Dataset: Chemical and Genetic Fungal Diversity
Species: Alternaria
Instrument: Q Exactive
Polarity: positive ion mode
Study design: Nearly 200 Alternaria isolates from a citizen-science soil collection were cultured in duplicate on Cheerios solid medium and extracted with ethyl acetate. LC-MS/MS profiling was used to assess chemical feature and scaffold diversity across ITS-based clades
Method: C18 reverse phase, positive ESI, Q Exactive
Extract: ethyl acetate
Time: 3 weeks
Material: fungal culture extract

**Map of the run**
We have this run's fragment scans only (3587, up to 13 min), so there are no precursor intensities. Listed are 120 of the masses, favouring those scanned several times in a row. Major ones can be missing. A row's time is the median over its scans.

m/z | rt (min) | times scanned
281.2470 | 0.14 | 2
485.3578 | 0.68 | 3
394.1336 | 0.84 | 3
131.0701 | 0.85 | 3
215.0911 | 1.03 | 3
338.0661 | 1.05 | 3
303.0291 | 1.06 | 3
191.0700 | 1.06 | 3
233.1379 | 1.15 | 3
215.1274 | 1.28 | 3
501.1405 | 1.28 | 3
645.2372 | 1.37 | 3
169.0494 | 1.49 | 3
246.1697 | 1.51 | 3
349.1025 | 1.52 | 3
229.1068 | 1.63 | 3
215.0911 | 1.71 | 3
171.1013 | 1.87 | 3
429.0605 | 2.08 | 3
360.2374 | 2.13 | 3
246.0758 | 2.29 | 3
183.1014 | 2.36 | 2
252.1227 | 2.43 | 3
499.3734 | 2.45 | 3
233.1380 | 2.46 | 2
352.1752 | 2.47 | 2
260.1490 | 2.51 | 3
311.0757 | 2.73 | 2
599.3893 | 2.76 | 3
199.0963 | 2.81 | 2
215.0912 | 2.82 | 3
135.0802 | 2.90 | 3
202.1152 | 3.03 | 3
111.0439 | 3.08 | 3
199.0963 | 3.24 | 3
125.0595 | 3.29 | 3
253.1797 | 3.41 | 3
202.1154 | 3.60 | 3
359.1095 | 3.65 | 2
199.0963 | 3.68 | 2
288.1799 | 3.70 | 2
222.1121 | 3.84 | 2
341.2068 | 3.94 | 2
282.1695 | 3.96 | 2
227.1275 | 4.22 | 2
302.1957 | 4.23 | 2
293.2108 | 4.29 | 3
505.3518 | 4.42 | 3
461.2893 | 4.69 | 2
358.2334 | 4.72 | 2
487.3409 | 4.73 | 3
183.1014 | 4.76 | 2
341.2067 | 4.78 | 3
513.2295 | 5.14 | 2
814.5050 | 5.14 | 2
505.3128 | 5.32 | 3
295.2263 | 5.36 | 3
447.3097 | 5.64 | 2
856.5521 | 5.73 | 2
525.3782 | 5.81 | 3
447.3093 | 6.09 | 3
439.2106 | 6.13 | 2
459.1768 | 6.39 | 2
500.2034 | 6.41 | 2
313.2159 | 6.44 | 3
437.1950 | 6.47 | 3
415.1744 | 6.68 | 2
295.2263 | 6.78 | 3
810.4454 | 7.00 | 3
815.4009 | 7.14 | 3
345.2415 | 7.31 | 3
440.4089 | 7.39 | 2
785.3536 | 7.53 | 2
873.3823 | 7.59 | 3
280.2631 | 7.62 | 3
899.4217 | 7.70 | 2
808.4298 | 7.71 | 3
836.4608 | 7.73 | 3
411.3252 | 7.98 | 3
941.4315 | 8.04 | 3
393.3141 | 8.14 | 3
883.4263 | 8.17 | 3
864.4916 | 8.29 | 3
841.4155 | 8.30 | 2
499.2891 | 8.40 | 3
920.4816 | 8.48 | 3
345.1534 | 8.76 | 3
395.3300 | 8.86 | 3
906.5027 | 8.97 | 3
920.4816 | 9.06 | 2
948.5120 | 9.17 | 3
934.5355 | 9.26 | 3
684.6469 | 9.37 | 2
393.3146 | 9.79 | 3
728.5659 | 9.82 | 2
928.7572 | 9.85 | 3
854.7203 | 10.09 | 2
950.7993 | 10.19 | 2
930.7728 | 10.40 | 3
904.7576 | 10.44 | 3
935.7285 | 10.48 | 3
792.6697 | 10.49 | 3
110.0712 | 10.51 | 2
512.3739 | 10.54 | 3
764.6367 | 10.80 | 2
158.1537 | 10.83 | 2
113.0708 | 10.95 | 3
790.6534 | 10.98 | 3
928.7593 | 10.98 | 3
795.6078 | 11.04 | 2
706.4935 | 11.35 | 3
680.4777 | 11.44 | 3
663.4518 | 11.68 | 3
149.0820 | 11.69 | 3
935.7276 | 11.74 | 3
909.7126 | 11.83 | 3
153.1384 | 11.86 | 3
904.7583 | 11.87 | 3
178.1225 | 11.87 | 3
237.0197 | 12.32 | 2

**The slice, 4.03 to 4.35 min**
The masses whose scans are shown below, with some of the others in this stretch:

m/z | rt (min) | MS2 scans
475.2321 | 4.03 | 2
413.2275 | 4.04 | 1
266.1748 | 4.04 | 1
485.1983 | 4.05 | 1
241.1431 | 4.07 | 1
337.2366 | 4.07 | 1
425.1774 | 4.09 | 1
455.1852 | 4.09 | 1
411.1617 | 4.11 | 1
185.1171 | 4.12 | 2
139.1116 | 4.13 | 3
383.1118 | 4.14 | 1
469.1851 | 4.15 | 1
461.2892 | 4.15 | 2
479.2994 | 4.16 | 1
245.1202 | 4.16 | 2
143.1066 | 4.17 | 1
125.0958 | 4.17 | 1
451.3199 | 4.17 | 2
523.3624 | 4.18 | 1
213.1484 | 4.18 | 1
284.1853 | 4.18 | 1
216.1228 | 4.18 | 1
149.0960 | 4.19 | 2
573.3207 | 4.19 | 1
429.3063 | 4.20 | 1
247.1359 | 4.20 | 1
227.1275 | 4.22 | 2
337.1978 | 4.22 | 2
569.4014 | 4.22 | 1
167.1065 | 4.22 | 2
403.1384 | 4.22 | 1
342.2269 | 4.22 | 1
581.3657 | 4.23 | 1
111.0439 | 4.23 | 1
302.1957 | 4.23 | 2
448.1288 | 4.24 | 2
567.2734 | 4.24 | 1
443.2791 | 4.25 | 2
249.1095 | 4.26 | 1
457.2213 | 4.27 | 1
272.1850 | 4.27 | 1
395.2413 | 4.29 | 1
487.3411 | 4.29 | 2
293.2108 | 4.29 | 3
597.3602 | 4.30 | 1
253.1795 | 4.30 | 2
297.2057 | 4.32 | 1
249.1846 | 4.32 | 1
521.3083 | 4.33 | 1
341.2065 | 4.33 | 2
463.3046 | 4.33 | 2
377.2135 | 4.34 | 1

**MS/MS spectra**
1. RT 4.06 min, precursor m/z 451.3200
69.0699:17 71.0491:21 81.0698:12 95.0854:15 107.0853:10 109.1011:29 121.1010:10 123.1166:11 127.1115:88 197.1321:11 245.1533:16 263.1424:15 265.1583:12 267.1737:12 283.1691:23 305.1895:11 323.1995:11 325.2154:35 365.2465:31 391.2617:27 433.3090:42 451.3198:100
The ion is C30H43O3+. Confidence 1.00.
Peaks:
  69.0699 C5H9+
  71.0491 C4H7O+
  81.0698 C6H9+
  95.0854 C7H11+
  107.0853 C8H11+
  109.1011 C8H13+
  123.1166 C9H15+
  127.1115 C8H15O+
  197.1321 C15H17+
  245.1533 C16H21O2+
  263.1424 C19H19O+ (C11H24O2 lost)
  265.1583 C19H21O+ (C11H22O2 lost)
  267.1737 C19H23O+ (C11H20O2 lost)
  283.1691 C19H23O2+ (C11H20O lost)
  305.1895 C22H25O+ (C8H18O2 lost)
  323.1995 C22H27O2+ (C8H16O lost)
  325.2154 C22H29O2+ (C8H14O lost)
  365.2465 C25H33O2+ (C5H10O lost)
  391.2617 C27H35O2+ (C3H8O lost)
  433.3090 C30H41O2+ (H2O lost)
  451.3198 C30H43O3+ precursor

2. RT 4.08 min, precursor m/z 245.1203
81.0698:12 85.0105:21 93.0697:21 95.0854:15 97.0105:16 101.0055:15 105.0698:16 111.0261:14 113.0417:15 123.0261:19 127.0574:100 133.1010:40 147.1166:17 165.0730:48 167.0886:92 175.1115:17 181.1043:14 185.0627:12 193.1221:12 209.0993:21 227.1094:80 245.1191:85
The ion is C12H21O3S+. Confidence 0.99.
Peaks:
  81.0698 C6H9+ (C6H12O3S lost)
  85.0105 C4H5S+ (C8H16O3 lost)
  93.0697 C7H9+ (C5H12O3S lost)
  95.0854 C7H11+ (C5H10O3S lost)
  97.0105 C5H5S+ (C7H16O3 lost)
  101.0055 C4H5OS+ (C8H16O2 lost)
  105.0698 C8H9+
  111.0261 C6H7S+ (C6H14O3 lost)
  113.0417 C6H9S+ (C6H12O3 lost)
  123.0261 C7H7S+
  127.0574 C7H11S+ (C5H10O3 lost)
  133.1010 C10H13+
  147.1166 C11H15+
  165.0730 C10H13S+
  167.0886 C10H15S+ (C2H6O3 lost)
  175.1115 C12H15O+
  181.1043 C11H17S+ (CH2O2 + H2O lost)
  185.0627 C9H13O2S+ (C3H8O lost)
  193.1221 C12H17O2+
  209.0993 C12H17OS+ (2 H2O lost)
  227.1094 C12H19O2S+ (H2O lost)
  245.1191 C12H21O3S+ precursor

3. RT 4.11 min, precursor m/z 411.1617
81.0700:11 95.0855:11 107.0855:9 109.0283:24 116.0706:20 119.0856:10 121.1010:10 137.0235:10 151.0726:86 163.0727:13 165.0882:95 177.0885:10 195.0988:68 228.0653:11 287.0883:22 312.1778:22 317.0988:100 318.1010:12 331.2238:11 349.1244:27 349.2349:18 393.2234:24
Small ions: 119.0856 C9H11+, 116.0706 C5H10NO2+, 109.0283 C6H5O2+, 107.0855 C8H11+, 95.0855 C7H11+, 81.0700 C6H9+.

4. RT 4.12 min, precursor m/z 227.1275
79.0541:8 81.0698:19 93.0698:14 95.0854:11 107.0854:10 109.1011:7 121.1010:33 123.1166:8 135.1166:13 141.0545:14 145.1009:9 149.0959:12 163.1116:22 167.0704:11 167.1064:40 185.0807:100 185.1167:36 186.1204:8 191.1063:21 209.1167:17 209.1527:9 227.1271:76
The ion is C12H19O4+. Confidence 1.00.
Peaks:
  79.0541 C6H7+ (C6H12O4 lost)
  81.0698 C6H9+ (C6H10O4 lost)
  93.0698 C7H9+ (C5H10O4 lost)
  95.0854 C7H11+ (C5H8O4 lost)
  107.0854 C8H11+ (C4H8O4 lost)
  109.1011 C8H13+ (C4H6O4 lost)
  123.1166 C9H15+ (C3H4O4 lost)
  135.1166 C10H15+ (C2H4O4 lost)
  141.0545 C7H9O3+ (C5H10O lost)
  145.1009 C11H13+
  149.0959 C10H13O+ (C2H6O3 lost)
  163.1116 C11H15O+ (CH2O2 + H2O lost)
  167.0704 C9H11O3+ (C3H8O lost)
  167.1064 C10H15O2+ (C2H4O2 lost)
  185.0807 C9H13O4+ (C3H6 lost)
  185.1167 C10H17O3+ (C2H2O lost)
  191.1063 C12H15O2+ (2 H2O lost)
  209.1167 C12H17O3+ (H2O lost)
  227.1271 C12H19O4+ precursor

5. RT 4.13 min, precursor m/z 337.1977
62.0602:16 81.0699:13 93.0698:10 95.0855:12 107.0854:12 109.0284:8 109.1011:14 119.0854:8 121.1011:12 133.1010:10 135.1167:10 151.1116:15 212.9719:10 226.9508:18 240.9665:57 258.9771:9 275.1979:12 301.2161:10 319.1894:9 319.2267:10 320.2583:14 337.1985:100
Best ion formula, uncertain: C15H25N6O3+. A better scan would help confirm this. Confidence 0.80.
Peaks:
  62.0602 C2H8NO+
  81.0699 C6H9+
  93.0698 C7H9+
  95.0855 C7H11+
  107.0854 C8H11+
  109.0284 C6H5O2+
  109.1011 C8H13+
  119.0854 C9H11+
  133.1010 C10H13+
  135.1167 C10H15+
  151.1116 C10H15O+ (C5H10N6O2 lost)
  275.1979 C14H23N6+ (CH2O3 lost)
  337.1985 C15H25N6O3+ precursor

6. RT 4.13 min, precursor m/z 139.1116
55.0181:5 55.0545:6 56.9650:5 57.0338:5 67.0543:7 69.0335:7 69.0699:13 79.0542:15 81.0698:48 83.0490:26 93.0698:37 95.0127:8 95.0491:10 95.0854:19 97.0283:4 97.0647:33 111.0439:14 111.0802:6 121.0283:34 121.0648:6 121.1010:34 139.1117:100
The ion is C9H15O+. Confidence 1.00.
Peaks:
  55.0181 C3H3O+ (C6H12 lost)
  55.0545 C4H7+ (C5H8O lost)
  57.0338 C3H5O+ (C6H10 lost)
  67.0543 C5H7+ (C4H8O lost)
  69.0335 C4H5O+ (C5H10 lost)
  69.0699 C5H9+ (C4H6O lost)
  79.0542 C6H7+ (C3H8O lost)
  81.0698 C6H9+ (C3H6O lost)
  83.0490 C5H7O+ (C4H8 lost)
  93.0698 C7H9+ (C2H6O lost)
  95.0491 C6H7O+ (C3H8 lost)
  95.0854 C7H11+ (C2H4O lost)
  97.0647 C6H9O+ (C3H6 lost)
  111.0802 C7H11O+ (C2H4 lost)
  139.1117 C9H15O+ precursor

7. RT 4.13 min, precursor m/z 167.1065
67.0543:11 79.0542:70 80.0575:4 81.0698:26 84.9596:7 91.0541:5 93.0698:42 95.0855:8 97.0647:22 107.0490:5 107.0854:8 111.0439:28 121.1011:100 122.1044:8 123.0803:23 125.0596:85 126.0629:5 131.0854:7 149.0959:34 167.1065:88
The ion is C10H15O2+. Confidence 1.00.
Peaks:
  67.0543 C5H7+ (C5H8O2 lost)
  79.0542 C6H7+ (C4H8O2 lost)
  81.0698 C6H9+ (C4H6O2 lost)
  91.0541 C7H7+ (C3H8O2 lost)
  93.0698 C7H9+ (C3H6O2 lost)
  95.0855 C7H11+ (C3H4O2 lost)
  97.0647 C6H9O+ (C4H6O lost)
  107.0490 C7H7O+ (C3H8O lost)
  107.0854 C8H11+ (C2H4O2 lost)
  111.0439 C6H7O2+ (C4H8 lost)
  123.0803 C8H11O+ (C2H4O lost)
  125.0596 C7H9O2+ (C3H6 lost)
  131.0854 C10H11+ (2 H2O lost)
  149.0959 C10H13O+ (H2O lost)
  167.1065 C10H15O2+ precursor

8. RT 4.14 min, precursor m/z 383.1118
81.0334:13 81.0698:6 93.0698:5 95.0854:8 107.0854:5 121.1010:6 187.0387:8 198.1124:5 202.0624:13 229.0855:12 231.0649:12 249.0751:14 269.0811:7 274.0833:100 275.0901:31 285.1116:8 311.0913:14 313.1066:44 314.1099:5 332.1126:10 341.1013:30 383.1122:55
The ion is C21H19O7+. Confidence 0.94.
Peaks:
  81.0334 C5H5O+
  81.0698 C6H9+
  93.0698 C7H9+
  95.0854 C7H11+
  107.0854 C8H11+
  187.0387 C11H7O3+ (C10H12O4 lost)
  202.0624 C12H10O3+•
  229.0855 C14H13O3+ (C7H6O4 lost)
  231.0649 C13H11O4+ (C8H8O3 lost)
  249.0751 C13H13O5+ (C8H6O2 lost)
  269.0811 C16H13O4+ (C5H6O3 lost)
  274.0833 C15H14O5+•
  275.0901 C15H15O5+ (C6H4O2 lost)
  285.1116 C17H17O4+ (C4H2O3 lost)
  311.0913 C18H15O5+ (C3H4O2 lost)
  313.1066 C18H17O5+ (C3H2O2 lost)
  341.1013 C19H17O6+ (C2H2O lost)
  383.1122 C21H19O7+ precursor

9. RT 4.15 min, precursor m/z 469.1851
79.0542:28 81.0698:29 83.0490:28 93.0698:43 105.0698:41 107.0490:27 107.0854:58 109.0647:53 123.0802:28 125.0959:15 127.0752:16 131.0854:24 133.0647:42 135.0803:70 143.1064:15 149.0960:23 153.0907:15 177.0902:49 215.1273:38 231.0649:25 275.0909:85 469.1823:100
The ion is C26H29O8+. Confidence 0.94.
Peaks:
  79.0542 C6H7+
  81.0698 C6H9+
  83.0490 C5H7O+
  93.0698 C7H9+
  105.0698 C8H9+
  107.0490 C7H7O+
  107.0854 C8H11+
  109.0647 C7H9O+
  123.0802 C8H11O+
  125.0959 C8H13O+
  127.0752 C7H11O2+
  131.0854 C10H11+
  133.0647 C9H9O+
  135.0803 C9H11O+
  143.1064 C8H15O2+
  149.0960 C10H13O+
  153.0907 C9H13O2+
  177.0902 C11H13O2+
  215.1273 C11H19O4+
  231.0649 C13H11O4+
  275.0909 C15H15O5+ (C11H14O3 lost)
  469.1823 C26H29O8+ precursor

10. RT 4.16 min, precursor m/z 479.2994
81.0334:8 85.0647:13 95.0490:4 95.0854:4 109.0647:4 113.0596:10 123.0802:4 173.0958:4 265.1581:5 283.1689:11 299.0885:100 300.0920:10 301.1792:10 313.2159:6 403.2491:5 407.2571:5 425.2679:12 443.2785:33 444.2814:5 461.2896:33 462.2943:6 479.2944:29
C27H43O7+; most likely C27H42O7 as [M+H]+. No structure assigned.

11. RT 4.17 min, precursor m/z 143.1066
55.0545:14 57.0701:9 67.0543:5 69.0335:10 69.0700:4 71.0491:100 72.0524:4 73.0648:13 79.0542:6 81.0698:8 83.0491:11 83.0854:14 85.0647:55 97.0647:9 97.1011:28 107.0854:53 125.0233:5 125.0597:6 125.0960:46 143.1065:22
The ion is C8H15O2+. Confidence 1.00.
Peaks:
  55.0545 C4H7+ (C4H8O2 lost)
  57.0701 C4H9+ (C4H6O2 lost)
  67.0543 C5H7+ (C3H8O2 lost)
  69.0335 C4H5O+ (C4H10O lost)
  69.0700 C5H9+ (C3H6O2 lost)
  71.0491 C4H7O+ (C4H8O lost)
  73.0648 C4H9O+ (C4H6O lost)
  79.0542 C6H7+
  81.0698 C6H9+ (C2H6O2 lost)
  83.0491 C5H7O+ (C3H8O lost)
  83.0854 C6H11+ (C2H4O2 lost)
  85.0647 C5H9O+ (C3H6O lost)
  97.0647 C6H9O+ (C2H6O lost)
  97.1011 C7H13+ (CH2O2 lost)
  107.0854 C8H11+ (2 H2O lost)
  125.0960 C8H13O+ (H2O lost)
  143.1065 C8H15O2+ precursor

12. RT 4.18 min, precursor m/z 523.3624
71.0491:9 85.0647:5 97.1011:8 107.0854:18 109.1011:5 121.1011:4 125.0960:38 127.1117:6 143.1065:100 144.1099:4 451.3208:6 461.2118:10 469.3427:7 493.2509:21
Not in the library, but it fragments like Cycloastragenol (CC(C)(O)C1CCC(C)(C2C(O)CC3(C)C4CC(O)C5C(C)(C)C(O)CCC56CC46CCC23C)O1) offset by +31.9898 = +O2. Ion C30H51O7+, neutral C30H50O7. The link is tentative.
Peaks:
  71.0491 C4H7O+
  85.0647 C5H9O+
  97.1011 C7H13+
  107.0854 C8H11+
  109.1011 C8H13+
  125.0960 C8H13O+
  127.1117 C8H15O+
  143.1065 C8H15O2+
  451.3208 C30H43O3+

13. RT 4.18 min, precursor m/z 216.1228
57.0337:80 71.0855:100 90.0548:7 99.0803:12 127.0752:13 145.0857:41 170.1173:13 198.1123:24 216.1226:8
The ion is C10H18NO4+. Confidence 1.00.
Peaks:
  57.0337 C3H5O+ (C7H13NO3 lost)
  71.0855 C5H11+ (C5H7NO4 lost)
  90.0548 C3H8NO2+ (C7H10O2 lost)
  99.0803 C6H11O+ (C4H7NO3 lost)
  127.0752 C7H11O2+ (C3H7NO2 lost)
  145.0857 C7H13O3+ (C3H5NO lost)
  170.1173 C9H16NO2+ (CH2O2 lost)
  198.1123 C10H16NO3+ (H2O lost)
  216.1226 C10H18NO4+ precursor

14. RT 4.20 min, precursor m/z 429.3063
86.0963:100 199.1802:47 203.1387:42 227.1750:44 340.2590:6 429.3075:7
C21H41N4O5+; most likely C21H40N4O5 as [M+H]+. No structure assigned. Confidence 0.99. Likely class: Polypeptides.
Peaks:
  86.0963 C5H12N+
  199.1802 C11H23N2O+
  203.1387 C9H19N2O3+
  227.1750 C12H23N2O2+
  340.2590 C18H34N3O3+ (C3H7NO2 lost)
  429.3075 C21H41N4O5+ precursor

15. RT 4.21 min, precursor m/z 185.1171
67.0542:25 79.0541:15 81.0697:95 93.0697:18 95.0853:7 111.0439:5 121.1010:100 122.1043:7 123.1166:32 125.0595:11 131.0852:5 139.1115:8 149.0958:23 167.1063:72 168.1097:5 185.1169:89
The ion is C10H17O3+. Confidence 1.00.
Peaks:
  67.0542 C5H7+ (C5H10O3 lost)
  79.0541 C6H7+ (C4H10O3 lost)
  81.0697 C6H9+ (C4H8O3 lost)
  93.0697 C7H9+ (C3H8O3 lost)
  95.0853 C7H11+ (C3H6O3 lost)
  111.0439 C6H7O2+ (C4H10O lost)
  123.1166 C9H15+ (CH2O3 lost)
  125.0595 C7H9O2+ (C3H8O lost)
  131.0852 C10H11+ (3 H2O lost)
  139.1115 C9H15O+ (CH2O2 lost)
  149.0958 C10H13O+ (2 H2O lost)
  167.1063 C10H15O2+ (H2O lost)
  185.1169 C10H17O3+ precursor

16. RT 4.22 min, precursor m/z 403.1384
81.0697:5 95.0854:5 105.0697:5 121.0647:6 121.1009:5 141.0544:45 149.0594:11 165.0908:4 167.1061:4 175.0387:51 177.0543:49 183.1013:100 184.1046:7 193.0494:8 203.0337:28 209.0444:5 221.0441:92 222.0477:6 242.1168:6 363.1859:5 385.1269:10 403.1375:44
C21H23O8+; most likely C21H22O8 as [M+H]+. No structure assigned. Confidence 0.92.
Peaks:
  81.0697 C6H9+
  95.0854 C7H11+
  105.0697 C8H9+
  121.0647 C8H9O+
  141.0544 C7H9O3+
  149.0594 C9H9O2+
  165.0908 C10H13O2+
  167.1061 C10H15O2+
  175.0387 C10H7O3+
  177.0543 C10H9O3+
  183.1013 C10H15O3+
  193.0494 C10H9O4+
  203.0337 C11H7O4+
  209.0444 C10H9O5+ (C11H14O3 lost)
  221.0441 C11H9O5+ (C10H14O3 lost)
  385.1269 C21H21O7+ (H2O lost)
  403.1375 C21H23O8+ precursor

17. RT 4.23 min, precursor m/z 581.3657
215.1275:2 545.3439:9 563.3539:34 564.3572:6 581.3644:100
C30H54NaO9+; most likely C30H54O9 as [M+Na]+. No structure assigned. Confidence 0.92.
Peaks:
  215.1275 C11H19O4+
  563.3539 C30H52NaO8+ (H2O lost)
  581.3644 C30H54NaO9+ precursor

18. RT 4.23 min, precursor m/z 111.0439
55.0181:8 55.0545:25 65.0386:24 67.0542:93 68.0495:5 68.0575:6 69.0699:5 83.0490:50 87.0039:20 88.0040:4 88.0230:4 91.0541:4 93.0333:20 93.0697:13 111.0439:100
The ion is C6H7O2+. Confidence 1.00.
Peaks:
  55.0181 C3H3O+ (C3H4O lost)
  55.0545 C4H7+ (C2O2 lost)
  65.0386 C5H5+ (CH2O2 lost)
  67.0542 C5H7+ (CO2 lost)
  83.0490 C5H7O+ (CO lost)
  93.0333 C6H5O+ (H2O lost)
  111.0439 C6H7O2+ precursor

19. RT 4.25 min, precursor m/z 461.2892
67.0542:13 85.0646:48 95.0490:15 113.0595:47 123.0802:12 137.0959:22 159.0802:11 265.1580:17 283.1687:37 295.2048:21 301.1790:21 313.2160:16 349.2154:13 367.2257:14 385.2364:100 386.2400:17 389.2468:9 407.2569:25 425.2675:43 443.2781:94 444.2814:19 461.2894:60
Elutes with scan 10, and the two masses fit one molecule, C27H42O7, as [M+H]+ there and [M+H-H2O]+ here. The ion is then C27H41O6+.
Peaks:
  67.0542 C5H7+
  85.0646 C5H9O+
  95.0490 C6H7O+
  113.0595 C6H9O2+
  123.0802 C8H11O+
  137.0959 C9H13O+
  159.0802 C11H11O+
  283.1687 C19H23O2+ (C8H18O4 lost)
  295.2048 C21H27O+ (C6H14O5 lost)
  301.1790 C19H25O3+ (C8H16O3 lost)
  313.2160 C21H29O2+ (C6H12O4 lost)
  349.2154 C24H29O2+
  367.2257 C24H31O3+
  385.2364 C24H33O4+ (C3H8O2 lost)
  389.2468 C27H33O2+
  407.2569 C27H35O3+ (3 H2O lost)
  425.2675 C27H37O4+ (2 H2O lost)
  443.2781 C27H39O5+ (H2O lost)
  461.2894 C27H41O6+ precursor

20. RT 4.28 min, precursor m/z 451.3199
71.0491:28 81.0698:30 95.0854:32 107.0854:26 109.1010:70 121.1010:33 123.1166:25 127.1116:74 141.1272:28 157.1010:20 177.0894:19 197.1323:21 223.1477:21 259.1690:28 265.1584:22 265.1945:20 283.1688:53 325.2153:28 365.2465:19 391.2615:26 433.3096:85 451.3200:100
The ion is C30H43O3+. Confidence 1.00.
Peaks:
  71.0491 C4H7O+
  81.0698 C6H9+
  95.0854 C7H11+
  107.0854 C8H11+
  109.1010 C8H13+
  123.1166 C9H15+
  127.1116 C8H15O+
  141.1272 C9H17O+
  157.1010 C12H13+
  197.1323 C15H17+
  223.1477 C17H19+
  259.1690 C17H23O2+ (C13H20O lost)
  265.1584 C19H21O+ (C11H22O2 lost)
  265.1945 C20H25+ (C10H18O3 lost)
  283.1688 C19H23O2+ (C11H20O lost)
  325.2153 C22H29O2+ (C8H14O lost)
  365.2465 C25H33O2+ (C5H10O lost)
  391.2615 C27H35O2+ (C3H8O lost)
  433.3096 C30H41O2+ (H2O lost)
  451.3200 C30H43O3+ precursor

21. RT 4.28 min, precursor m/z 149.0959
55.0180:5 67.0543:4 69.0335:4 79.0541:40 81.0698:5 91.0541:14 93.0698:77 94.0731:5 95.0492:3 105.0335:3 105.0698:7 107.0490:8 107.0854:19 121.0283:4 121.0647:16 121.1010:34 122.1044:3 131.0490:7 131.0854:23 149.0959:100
The ion is C10H13O+. Confidence 1.00.
Peaks:
  55.0180 C3H3O+ (C7H10 lost)
  67.0543 C5H7+ (C5H6O lost)
  69.0335 C4H5O+ (C6H8 lost)
  79.0541 C6H7+ (C4H6O lost)
  81.0698 C6H9+ (C4H4O lost)
  91.0541 C7H7+ (C3H6O lost)
  93.0698 C7H9+ (C3H4O lost)
  95.0492 C6H7O+ (C4H6 lost)
  105.0335 C7H5O+ (C3H8 lost)
  105.0698 C8H9+ (C2H4O lost)
  107.0490 C7H7O+ (C3H6 lost)
  107.0854 C8H11+ (C2H2O lost)
  121.0647 C8H9O+ (C2H4 lost)
  131.0854 C10H11+ (H2O lost)
  149.0959 C10H13O+ precursor

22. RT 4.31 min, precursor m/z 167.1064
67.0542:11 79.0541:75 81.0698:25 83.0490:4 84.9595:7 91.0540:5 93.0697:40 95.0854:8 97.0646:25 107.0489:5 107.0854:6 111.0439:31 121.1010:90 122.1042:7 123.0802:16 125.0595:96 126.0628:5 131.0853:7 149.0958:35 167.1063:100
The ion is C10H15O2+. Confidence 1.00.
Peaks:
  67.0542 C5H7+ (C5H8O2 lost)
  79.0541 C6H7+ (C4H8O2 lost)
  81.0698 C6H9+ (C4H6O2 lost)
  83.0490 C5H7O+ (C5H8O lost)
  91.0540 C7H7+ (C3H8O2 lost)
  93.0697 C7H9+ (C3H6O2 lost)
  95.0854 C7H11+ (C3H4O2 lost)
  97.0646 C6H9O+ (C4H6O lost)
  107.0489 C7H7O+ (C3H8O lost)
  107.0854 C8H11+ (C2H4O2 lost)
  111.0439 C6H7O2+ (C4H8 lost)
  123.0802 C8H11O+ (C2H4O lost)
  125.0595 C7H9O2+ (C3H6 lost)
  131.0853 C10H11+ (2 H2O lost)
  149.0958 C10H13O+ (H2O lost)
  167.1063 C10H15O2+ precursor

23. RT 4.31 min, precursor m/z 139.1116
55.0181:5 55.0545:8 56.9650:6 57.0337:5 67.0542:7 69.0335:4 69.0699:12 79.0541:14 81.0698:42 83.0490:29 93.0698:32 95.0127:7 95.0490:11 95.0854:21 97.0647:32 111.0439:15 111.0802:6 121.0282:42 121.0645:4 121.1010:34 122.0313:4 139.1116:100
The ion is C9H15O+. Confidence 1.00.
Peaks:
  55.0181 C3H3O+ (C6H12 lost)
  55.0545 C4H7+ (C5H8O lost)
  57.0337 C3H5O+ (C6H10 lost)
  67.0542 C5H7+ (C4H8O lost)
  69.0335 C4H5O+ (C5H10 lost)
  69.0699 C5H9+ (C4H6O lost)
  79.0541 C6H7+ (C3H8O lost)
  81.0698 C6H9+ (C3H6O lost)
  83.0490 C5H7O+ (C4H8 lost)
  93.0698 C7H9+ (C2H6O lost)
  95.0490 C6H7O+ (C3H8 lost)
  95.0854 C7H11+ (C2H4O lost)
  97.0647 C6H9O+ (C3H6 lost)
  111.0802 C7H11O+ (C2H4 lost)
  139.1116 C9H15O+ precursor

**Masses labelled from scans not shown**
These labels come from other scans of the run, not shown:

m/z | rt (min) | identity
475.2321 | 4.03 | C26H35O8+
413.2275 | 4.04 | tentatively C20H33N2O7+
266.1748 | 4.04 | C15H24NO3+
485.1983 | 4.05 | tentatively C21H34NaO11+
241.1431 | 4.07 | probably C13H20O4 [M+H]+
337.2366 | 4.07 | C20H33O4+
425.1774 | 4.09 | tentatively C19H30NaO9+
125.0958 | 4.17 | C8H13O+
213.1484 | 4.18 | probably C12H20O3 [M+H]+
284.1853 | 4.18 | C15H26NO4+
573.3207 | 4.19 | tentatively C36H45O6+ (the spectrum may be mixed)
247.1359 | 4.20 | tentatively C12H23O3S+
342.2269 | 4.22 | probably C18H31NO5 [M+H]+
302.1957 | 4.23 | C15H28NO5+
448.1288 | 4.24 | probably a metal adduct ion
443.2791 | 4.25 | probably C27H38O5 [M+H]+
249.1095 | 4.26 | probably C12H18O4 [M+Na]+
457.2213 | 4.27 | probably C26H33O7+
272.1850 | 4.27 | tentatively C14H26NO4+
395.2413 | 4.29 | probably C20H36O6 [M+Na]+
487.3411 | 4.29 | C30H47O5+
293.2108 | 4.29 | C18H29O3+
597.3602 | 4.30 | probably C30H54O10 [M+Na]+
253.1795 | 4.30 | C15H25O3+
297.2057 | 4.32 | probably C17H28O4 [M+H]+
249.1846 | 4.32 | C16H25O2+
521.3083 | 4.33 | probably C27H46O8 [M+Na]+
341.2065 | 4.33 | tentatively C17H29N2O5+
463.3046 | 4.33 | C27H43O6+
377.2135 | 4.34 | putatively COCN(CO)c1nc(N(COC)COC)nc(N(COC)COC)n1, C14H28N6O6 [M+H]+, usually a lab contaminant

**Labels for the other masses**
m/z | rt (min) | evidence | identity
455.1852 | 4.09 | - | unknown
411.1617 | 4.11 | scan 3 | unknown
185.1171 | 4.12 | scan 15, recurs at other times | C10H17O3+ (perhaps background, or a peak's tail)
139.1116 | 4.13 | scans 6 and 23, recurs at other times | C9H15O+ (perhaps background, or a peak's tail)
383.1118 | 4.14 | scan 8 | C21H19O7+
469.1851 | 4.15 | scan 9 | C26H29O8+
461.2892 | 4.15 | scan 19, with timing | probably [M+H-H2O]+ of the molecule that gives 479.2994 (C27H42O7)
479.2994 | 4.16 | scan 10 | probably C27H42O7 [M+H]+
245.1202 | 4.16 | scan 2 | C12H21O3S+
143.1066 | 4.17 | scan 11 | C8H15O2+
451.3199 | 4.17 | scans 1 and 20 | C30H43O3+
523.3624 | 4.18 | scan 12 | C30H51O7+
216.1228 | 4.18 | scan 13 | C10H18NO4+
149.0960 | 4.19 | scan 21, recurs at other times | C10H13O+ (perhaps background, or a peak's tail)
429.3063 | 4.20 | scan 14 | probably C21H40N4O5 [M+H]+
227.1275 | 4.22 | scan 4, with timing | probably [M+H]+ of the molecule that gives 249.1095 (C12H18O4)
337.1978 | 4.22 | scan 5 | tentatively C15H25N6O3+
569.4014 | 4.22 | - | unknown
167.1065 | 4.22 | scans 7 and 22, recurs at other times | C10H15O2+ (perhaps background, or a peak's tail)
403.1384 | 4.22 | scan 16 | probably C21H22O8 [M+H]+
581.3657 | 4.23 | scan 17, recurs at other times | probably C30H54O9 [M+Na]+ (perhaps background, or a peak's tail)
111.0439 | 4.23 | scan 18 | C6H7O2+
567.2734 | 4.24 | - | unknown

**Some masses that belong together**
- At 4.16 min, 2 masses probably come from one molecule, C27H42O7: 479.2994 [M+H]+ and 461.2892 [M+H-H2O]+.
- At 4.26 min, 2 masses probably come from one molecule, C12H18O4: 249.1095 [M+Na]+ and 227.1275 [M+H]+.